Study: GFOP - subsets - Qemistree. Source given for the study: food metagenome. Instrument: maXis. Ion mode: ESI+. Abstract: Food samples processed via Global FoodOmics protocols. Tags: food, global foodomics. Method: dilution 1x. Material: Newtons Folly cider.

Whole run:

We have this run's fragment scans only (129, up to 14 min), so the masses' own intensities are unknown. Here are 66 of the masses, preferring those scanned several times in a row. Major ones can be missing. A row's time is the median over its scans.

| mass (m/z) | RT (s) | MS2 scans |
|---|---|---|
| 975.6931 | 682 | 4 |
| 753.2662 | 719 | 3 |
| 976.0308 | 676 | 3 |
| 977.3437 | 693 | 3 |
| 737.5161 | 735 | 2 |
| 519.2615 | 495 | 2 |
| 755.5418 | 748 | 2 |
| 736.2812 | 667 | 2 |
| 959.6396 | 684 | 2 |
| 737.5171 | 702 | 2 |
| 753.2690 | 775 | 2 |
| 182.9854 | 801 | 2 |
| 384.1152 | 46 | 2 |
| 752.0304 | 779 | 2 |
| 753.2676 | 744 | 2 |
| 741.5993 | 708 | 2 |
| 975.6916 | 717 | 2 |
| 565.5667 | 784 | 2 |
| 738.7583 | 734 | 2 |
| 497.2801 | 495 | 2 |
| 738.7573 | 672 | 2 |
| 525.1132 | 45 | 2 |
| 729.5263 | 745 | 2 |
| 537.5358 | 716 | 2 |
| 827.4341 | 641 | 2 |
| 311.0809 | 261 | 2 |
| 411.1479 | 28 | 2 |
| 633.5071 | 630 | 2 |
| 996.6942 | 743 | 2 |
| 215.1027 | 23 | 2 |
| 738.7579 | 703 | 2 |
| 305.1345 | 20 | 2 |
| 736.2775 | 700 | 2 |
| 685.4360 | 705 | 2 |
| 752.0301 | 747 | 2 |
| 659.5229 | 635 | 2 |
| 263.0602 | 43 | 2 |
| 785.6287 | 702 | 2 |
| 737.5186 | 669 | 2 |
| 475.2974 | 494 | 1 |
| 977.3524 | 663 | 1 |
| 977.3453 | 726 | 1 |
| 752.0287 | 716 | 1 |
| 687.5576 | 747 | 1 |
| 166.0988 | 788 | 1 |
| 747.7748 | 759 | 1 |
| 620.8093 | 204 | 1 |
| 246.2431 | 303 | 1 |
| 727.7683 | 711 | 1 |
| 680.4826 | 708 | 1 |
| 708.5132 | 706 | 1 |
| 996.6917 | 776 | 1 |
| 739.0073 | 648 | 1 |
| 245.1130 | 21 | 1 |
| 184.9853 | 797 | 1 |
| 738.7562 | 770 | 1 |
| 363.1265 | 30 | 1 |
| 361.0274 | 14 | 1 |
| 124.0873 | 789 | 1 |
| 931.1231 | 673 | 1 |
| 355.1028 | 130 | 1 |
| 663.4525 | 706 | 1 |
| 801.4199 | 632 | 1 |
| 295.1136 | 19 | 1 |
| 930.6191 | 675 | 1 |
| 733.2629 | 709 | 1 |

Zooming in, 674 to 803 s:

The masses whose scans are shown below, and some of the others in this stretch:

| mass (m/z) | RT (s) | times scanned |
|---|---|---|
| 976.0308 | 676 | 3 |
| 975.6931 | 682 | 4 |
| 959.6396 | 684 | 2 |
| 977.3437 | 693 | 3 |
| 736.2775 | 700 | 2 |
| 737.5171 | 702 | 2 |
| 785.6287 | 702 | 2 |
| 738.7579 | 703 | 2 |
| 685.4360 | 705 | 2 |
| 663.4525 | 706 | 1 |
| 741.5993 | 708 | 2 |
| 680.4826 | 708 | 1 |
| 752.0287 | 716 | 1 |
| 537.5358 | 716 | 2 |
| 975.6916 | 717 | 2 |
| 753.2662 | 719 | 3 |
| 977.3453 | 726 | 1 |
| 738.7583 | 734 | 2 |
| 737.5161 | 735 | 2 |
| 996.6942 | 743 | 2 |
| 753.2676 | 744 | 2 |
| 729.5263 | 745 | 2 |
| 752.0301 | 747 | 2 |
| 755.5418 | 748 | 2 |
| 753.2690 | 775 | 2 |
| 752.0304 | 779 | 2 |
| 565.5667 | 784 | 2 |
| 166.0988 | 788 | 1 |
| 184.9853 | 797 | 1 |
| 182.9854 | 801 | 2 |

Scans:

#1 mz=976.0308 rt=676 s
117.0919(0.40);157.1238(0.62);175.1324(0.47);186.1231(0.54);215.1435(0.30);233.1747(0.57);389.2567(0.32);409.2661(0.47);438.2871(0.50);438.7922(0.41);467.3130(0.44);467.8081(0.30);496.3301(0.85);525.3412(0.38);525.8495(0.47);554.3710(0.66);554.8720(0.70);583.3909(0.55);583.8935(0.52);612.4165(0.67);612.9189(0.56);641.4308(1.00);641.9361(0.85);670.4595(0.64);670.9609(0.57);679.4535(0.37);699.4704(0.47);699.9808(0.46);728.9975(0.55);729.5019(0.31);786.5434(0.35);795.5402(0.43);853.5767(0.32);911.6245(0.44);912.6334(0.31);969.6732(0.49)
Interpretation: Low-mass fragments fit 117.0919 C6H13O2+.

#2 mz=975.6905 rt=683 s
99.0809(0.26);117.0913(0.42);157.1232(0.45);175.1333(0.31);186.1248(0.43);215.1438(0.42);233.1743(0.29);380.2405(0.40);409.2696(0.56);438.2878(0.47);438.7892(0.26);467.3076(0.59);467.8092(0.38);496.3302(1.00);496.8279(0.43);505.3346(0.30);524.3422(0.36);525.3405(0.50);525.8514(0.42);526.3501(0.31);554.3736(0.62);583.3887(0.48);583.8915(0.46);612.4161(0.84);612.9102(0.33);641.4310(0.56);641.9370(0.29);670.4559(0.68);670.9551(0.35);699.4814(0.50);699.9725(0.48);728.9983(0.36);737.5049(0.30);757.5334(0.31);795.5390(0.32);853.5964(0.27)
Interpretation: Low-mass fragments fit 157.1232 C9H17O2+, 117.0913 C6H13O2+, 99.0809 C6H11O+.

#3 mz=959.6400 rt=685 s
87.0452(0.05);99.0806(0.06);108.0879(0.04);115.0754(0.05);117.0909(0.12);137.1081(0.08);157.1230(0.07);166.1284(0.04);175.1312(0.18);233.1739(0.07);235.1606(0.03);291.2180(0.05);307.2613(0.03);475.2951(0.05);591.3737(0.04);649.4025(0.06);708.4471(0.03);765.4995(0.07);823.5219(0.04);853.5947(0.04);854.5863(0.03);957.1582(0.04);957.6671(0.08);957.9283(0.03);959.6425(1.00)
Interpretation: Low-mass fragments fit 157.1230 C9H17O2+, 137.1081 C8H13N2+.

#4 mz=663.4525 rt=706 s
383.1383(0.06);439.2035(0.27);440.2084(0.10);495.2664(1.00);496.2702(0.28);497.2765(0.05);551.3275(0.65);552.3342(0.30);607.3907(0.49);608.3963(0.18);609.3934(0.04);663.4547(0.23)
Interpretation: [M+H]+ of Tris(2,4-di-tert-butylphenyl)phosphate (C42H63O4P); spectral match. CC(C)(C)c1ccc(OP(=O)(Oc2ccc(C(C)(C)C)cc2C(C)(C)C)Oc2ccc(C(C)(C)C)cc2C(C)(C)C)c(C(C)(C)C)c1 Stereochemistry is not determined.
Peak formulas, by exact mass: 663.4547 C42H64O4P+ precursor; 607.3907 C38H56O4P+ loss of C4H8; 552.3342 C34H49O4P+•; 551.3275 C34H48O4P+; 495.2664 C30H40O4P+; 439.2035 C26H32O4P+; 383.1383 C22H24O4P+

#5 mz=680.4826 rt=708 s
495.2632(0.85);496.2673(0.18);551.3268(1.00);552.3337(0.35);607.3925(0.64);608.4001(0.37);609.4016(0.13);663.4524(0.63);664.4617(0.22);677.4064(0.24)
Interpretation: Appears at about the same time as scan 4, and together they fit one molecule, C42H63O4P, as [M+H]+ there and [M+NH4]+ here. [M+NH4]+ of C42H63O4P, probably Tris(2,4-di-tert-butylphenyl)phosphate, CC(C)(C)c1ccc(OP(=O)(Oc2ccc(C(C)(C)C)cc2C(C)(C)C)Oc2ccc(C(C)(C)C)cc2C(C)(C)C)c(C(C)(C)C)c1. (p = 0.80).
Possible structures for C42H63O4P [M+NH4]+ (probability): Tris(2,4-di-tert-butylphenyl)phosphate, CC(C)(C)c1ccc(OP(=O)(Oc2ccc(C(C)(C)C)cc2C(C)(C)C)Oc2ccc(C(C)(C)C)cc2C(C)(C)C)c(C(C)(C)C)c1 (0.80); other (0.20)
Peak formulas, by exact mass: 664.4617 C42H65O4P+•; 663.4524 C42H64O4P+ loss of NH3; 608.4001 C38H57O4P+•; 607.3925 C38H56O4P+ loss of C4H11N; 552.3337 C34H49O4P+•; 551.3268 C34H48O4P+; 495.2632 C30H40O4P+

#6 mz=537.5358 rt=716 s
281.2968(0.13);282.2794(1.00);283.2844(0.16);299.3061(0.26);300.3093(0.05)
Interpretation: [M+H]+ of C34H68N2O2; a weak lead is N-[2-(hexadecanoylamino)ethyl]hexadecanamide, CCCCCCCCCCCCCCCC(=O)NCCNC(=O)CCCCCCCCCCCCCCC or something close to it. (p = 0.68).
Peak formulas, by exact mass: 299.3061 C18H39N2O+; 282.2794 C18H36NO+; 281.2968 C18H37N2+

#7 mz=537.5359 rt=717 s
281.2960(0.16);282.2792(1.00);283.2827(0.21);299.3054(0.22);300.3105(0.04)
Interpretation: [M+H]+ of C34H68N2O2; a weak lead is N-[2-(hexadecanoylamino)ethyl]hexadecanamide, CCCCCCCCCCCCCCCC(=O)NCCNC(=O)CCCCCCCCCCCCCCC or something close to it. (p = 0.68).
Peak formulas, by exact mass: 299.3054 C18H39N2O+; 282.2792 C18H36NO+; 281.2960 C18H37N2+

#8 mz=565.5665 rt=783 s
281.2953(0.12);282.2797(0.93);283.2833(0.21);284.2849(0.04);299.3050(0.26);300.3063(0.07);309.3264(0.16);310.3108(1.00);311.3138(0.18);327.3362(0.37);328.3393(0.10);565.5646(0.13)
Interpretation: [M+H]+ of C36H72N2O2; a weak lead is N-[2-(hexadecanoylamino)ethyl]octadecanamide, CCCCCCCCCCCCCCCCCC(=O)NCCNC(=O)CCCCCCCCCCCCCCC or something close to it. (p = 0.63). Likely class: Fatty Acyls.
Peak formulas, by exact mass: 565.5646 C36H73N2O2+ precursor; 327.3362 C20H43N2O+; 310.3108 C20H40NO+; 309.3264 C20H41N2+; 299.3050 C18H39N2O+; 282.2797 C18H36NO+; 281.2953 C18H37N2+

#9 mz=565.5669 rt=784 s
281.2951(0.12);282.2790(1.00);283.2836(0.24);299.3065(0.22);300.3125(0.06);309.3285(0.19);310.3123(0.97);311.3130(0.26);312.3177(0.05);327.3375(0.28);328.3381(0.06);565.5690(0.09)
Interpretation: [M+H]+ of C36H72N2O2; a weak lead is N-[2-(hexadecanoylamino)ethyl]octadecanamide, CCCCCCCCCCCCCCCCCC(=O)NCCNC(=O)CCCCCCCCCCCCCCC or something close to it. (p = 0.63).
Peak formulas, by exact mass: 565.5690 C36H73N2O2+ precursor; 327.3375 C20H43N2O+; 310.3123 C20H40NO+; 309.3285 C20H41N2+; 299.3065 C18H39N2O+; 282.2790 C18H36NO+; 281.2951 C18H37N2+

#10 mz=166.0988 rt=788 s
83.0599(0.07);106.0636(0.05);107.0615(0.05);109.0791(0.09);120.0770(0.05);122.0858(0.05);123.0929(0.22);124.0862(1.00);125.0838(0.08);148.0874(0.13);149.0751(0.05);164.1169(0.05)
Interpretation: Likely formula C8H11N3O ([M+H]+, ion C8H12N3O+). (p = 0.88).
Peak formulas, by exact mass: 148.0874 C8H10N3+ loss of H2O; 124.0862 C6H10N3+ loss of C2H2O; 107.0615 C6H7N2+ loss of C2H5NO; 83.0599 C4H7N2+ loss of C4H5NO

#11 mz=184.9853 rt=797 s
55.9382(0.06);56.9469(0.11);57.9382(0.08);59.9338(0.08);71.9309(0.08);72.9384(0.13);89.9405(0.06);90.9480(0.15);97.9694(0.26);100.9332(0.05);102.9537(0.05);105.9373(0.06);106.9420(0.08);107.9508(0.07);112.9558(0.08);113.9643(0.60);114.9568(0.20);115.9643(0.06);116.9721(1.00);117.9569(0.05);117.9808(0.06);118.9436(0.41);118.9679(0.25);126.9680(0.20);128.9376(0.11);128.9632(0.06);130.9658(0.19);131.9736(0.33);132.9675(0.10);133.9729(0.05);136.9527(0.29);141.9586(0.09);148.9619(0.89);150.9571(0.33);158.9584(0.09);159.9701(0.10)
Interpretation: Likely inorganic or metal-containing ion. (p = 0.80)

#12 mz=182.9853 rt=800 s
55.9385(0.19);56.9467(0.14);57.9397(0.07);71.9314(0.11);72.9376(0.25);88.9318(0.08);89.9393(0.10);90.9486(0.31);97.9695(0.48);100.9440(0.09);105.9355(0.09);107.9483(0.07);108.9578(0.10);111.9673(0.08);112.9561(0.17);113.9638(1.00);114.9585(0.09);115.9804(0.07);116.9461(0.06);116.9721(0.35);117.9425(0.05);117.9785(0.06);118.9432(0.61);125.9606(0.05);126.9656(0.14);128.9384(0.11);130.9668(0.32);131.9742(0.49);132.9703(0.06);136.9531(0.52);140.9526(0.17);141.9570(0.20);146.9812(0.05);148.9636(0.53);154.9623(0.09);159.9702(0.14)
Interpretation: Likely inorganic or metal-containing ion. (p = 0.80)

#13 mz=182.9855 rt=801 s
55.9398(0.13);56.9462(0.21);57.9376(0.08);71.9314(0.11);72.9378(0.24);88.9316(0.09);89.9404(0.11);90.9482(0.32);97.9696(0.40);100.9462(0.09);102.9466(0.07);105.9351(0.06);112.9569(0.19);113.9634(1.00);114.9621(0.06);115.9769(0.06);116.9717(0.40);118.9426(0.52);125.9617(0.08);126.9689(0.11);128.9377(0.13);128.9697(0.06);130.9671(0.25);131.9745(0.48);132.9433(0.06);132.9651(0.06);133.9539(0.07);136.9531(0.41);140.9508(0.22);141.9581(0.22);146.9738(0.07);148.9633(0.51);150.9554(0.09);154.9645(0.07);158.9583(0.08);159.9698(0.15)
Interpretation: Likely inorganic or metal-containing ion. (p = 0.80)

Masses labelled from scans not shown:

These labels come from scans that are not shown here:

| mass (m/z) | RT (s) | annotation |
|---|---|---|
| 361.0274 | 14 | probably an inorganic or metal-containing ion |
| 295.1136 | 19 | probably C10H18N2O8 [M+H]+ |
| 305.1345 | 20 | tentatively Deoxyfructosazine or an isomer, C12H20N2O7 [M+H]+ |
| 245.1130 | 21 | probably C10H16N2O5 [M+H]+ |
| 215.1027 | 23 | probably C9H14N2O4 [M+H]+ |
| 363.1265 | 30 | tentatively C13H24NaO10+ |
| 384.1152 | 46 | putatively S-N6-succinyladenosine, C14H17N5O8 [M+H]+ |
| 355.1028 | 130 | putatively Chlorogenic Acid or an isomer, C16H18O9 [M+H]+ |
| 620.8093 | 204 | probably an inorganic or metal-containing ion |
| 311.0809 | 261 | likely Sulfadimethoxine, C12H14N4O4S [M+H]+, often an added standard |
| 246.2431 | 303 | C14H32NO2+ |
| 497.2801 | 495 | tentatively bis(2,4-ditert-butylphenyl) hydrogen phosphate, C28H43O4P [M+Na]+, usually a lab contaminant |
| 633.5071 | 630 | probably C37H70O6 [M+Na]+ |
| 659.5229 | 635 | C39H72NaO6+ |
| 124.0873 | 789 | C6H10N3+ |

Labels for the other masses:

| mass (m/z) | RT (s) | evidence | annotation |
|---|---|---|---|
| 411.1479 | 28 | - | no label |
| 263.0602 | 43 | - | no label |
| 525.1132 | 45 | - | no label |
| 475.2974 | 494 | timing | probably [M+H]+ of the molecule that gives 497.2801 (C28H43O4P), usually a lab contaminant |
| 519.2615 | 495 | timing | probably [M+2Na-H]+ of the molecule that gives 497.2801 (C28H43O4P), usually a lab contaminant |
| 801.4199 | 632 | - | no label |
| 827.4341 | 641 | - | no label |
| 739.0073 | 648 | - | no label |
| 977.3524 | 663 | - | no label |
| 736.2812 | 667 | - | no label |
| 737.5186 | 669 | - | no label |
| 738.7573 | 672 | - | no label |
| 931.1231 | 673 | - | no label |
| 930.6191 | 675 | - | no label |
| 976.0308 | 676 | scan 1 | no label |
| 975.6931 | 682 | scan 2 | no label |
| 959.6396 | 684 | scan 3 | no label |
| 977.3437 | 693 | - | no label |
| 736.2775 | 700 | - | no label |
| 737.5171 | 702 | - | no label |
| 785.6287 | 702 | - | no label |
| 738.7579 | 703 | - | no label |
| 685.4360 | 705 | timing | probably [M+Na]+ of the molecule that gives 663.4525 (putatively Tris(2,4-di-tert-butylphenyl)phosphate), usually a lab contaminant |
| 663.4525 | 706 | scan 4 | putatively Tris(2,4-di-tert-butylphenyl)phosphate, C42H63O4P [M+H]+, usually a lab contaminant |
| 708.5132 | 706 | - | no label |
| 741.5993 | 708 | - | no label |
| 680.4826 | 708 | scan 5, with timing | probably [M+NH4]+ of the molecule that gives 663.4525 (putatively Tris(2,4-di-tert-butylphenyl)phosphate), usually a lab contaminant |
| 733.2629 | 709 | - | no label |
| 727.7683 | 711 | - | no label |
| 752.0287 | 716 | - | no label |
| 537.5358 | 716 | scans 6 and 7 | tentatively N-[2-(hexadecanoylamino)ethyl]hexadecanamide or an isomer, C34H68N2O2 [M+H]+, usually a lab contaminant |
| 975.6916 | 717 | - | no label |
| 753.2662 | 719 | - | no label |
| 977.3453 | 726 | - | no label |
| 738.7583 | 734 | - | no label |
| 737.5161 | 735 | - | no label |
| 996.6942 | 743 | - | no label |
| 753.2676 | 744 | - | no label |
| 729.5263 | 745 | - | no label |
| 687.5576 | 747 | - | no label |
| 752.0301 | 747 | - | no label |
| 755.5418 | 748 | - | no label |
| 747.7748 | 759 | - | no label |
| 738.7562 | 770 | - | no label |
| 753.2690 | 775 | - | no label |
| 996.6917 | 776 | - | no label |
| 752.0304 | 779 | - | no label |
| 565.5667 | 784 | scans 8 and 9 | tentatively N-[2-(hexadecanoylamino)ethyl]octadecanamide or an isomer, C36H72N2O2 [M+H]+, usually a lab contaminant |
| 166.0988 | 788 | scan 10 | probably C8H11N3O [M+H]+ |
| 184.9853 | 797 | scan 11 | probably an inorganic or metal-containing ion |
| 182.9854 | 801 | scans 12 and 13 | probably an inorganic or metal-containing ion |

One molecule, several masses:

- At 495 s, 3 masses probably come from one molecule, tentatively bis(2,4-ditert-butylphenyl) hydrogen phosphate (C28H43O4P), usually a lab contaminant: 497.2801 [M+Na]+, 475.2974 [M+H]+ and 519.2615 [M+2Na-H]+.
- At 706 s, 3 masses probably come from one molecule, putatively Tris(2,4-di-tert-butylphenyl)phosphate (C42H63O4P), usually a lab contaminant: 663.4525 [M+H]+, 685.4360 [M+Na]+ and 680.4826 [M+NH4]+.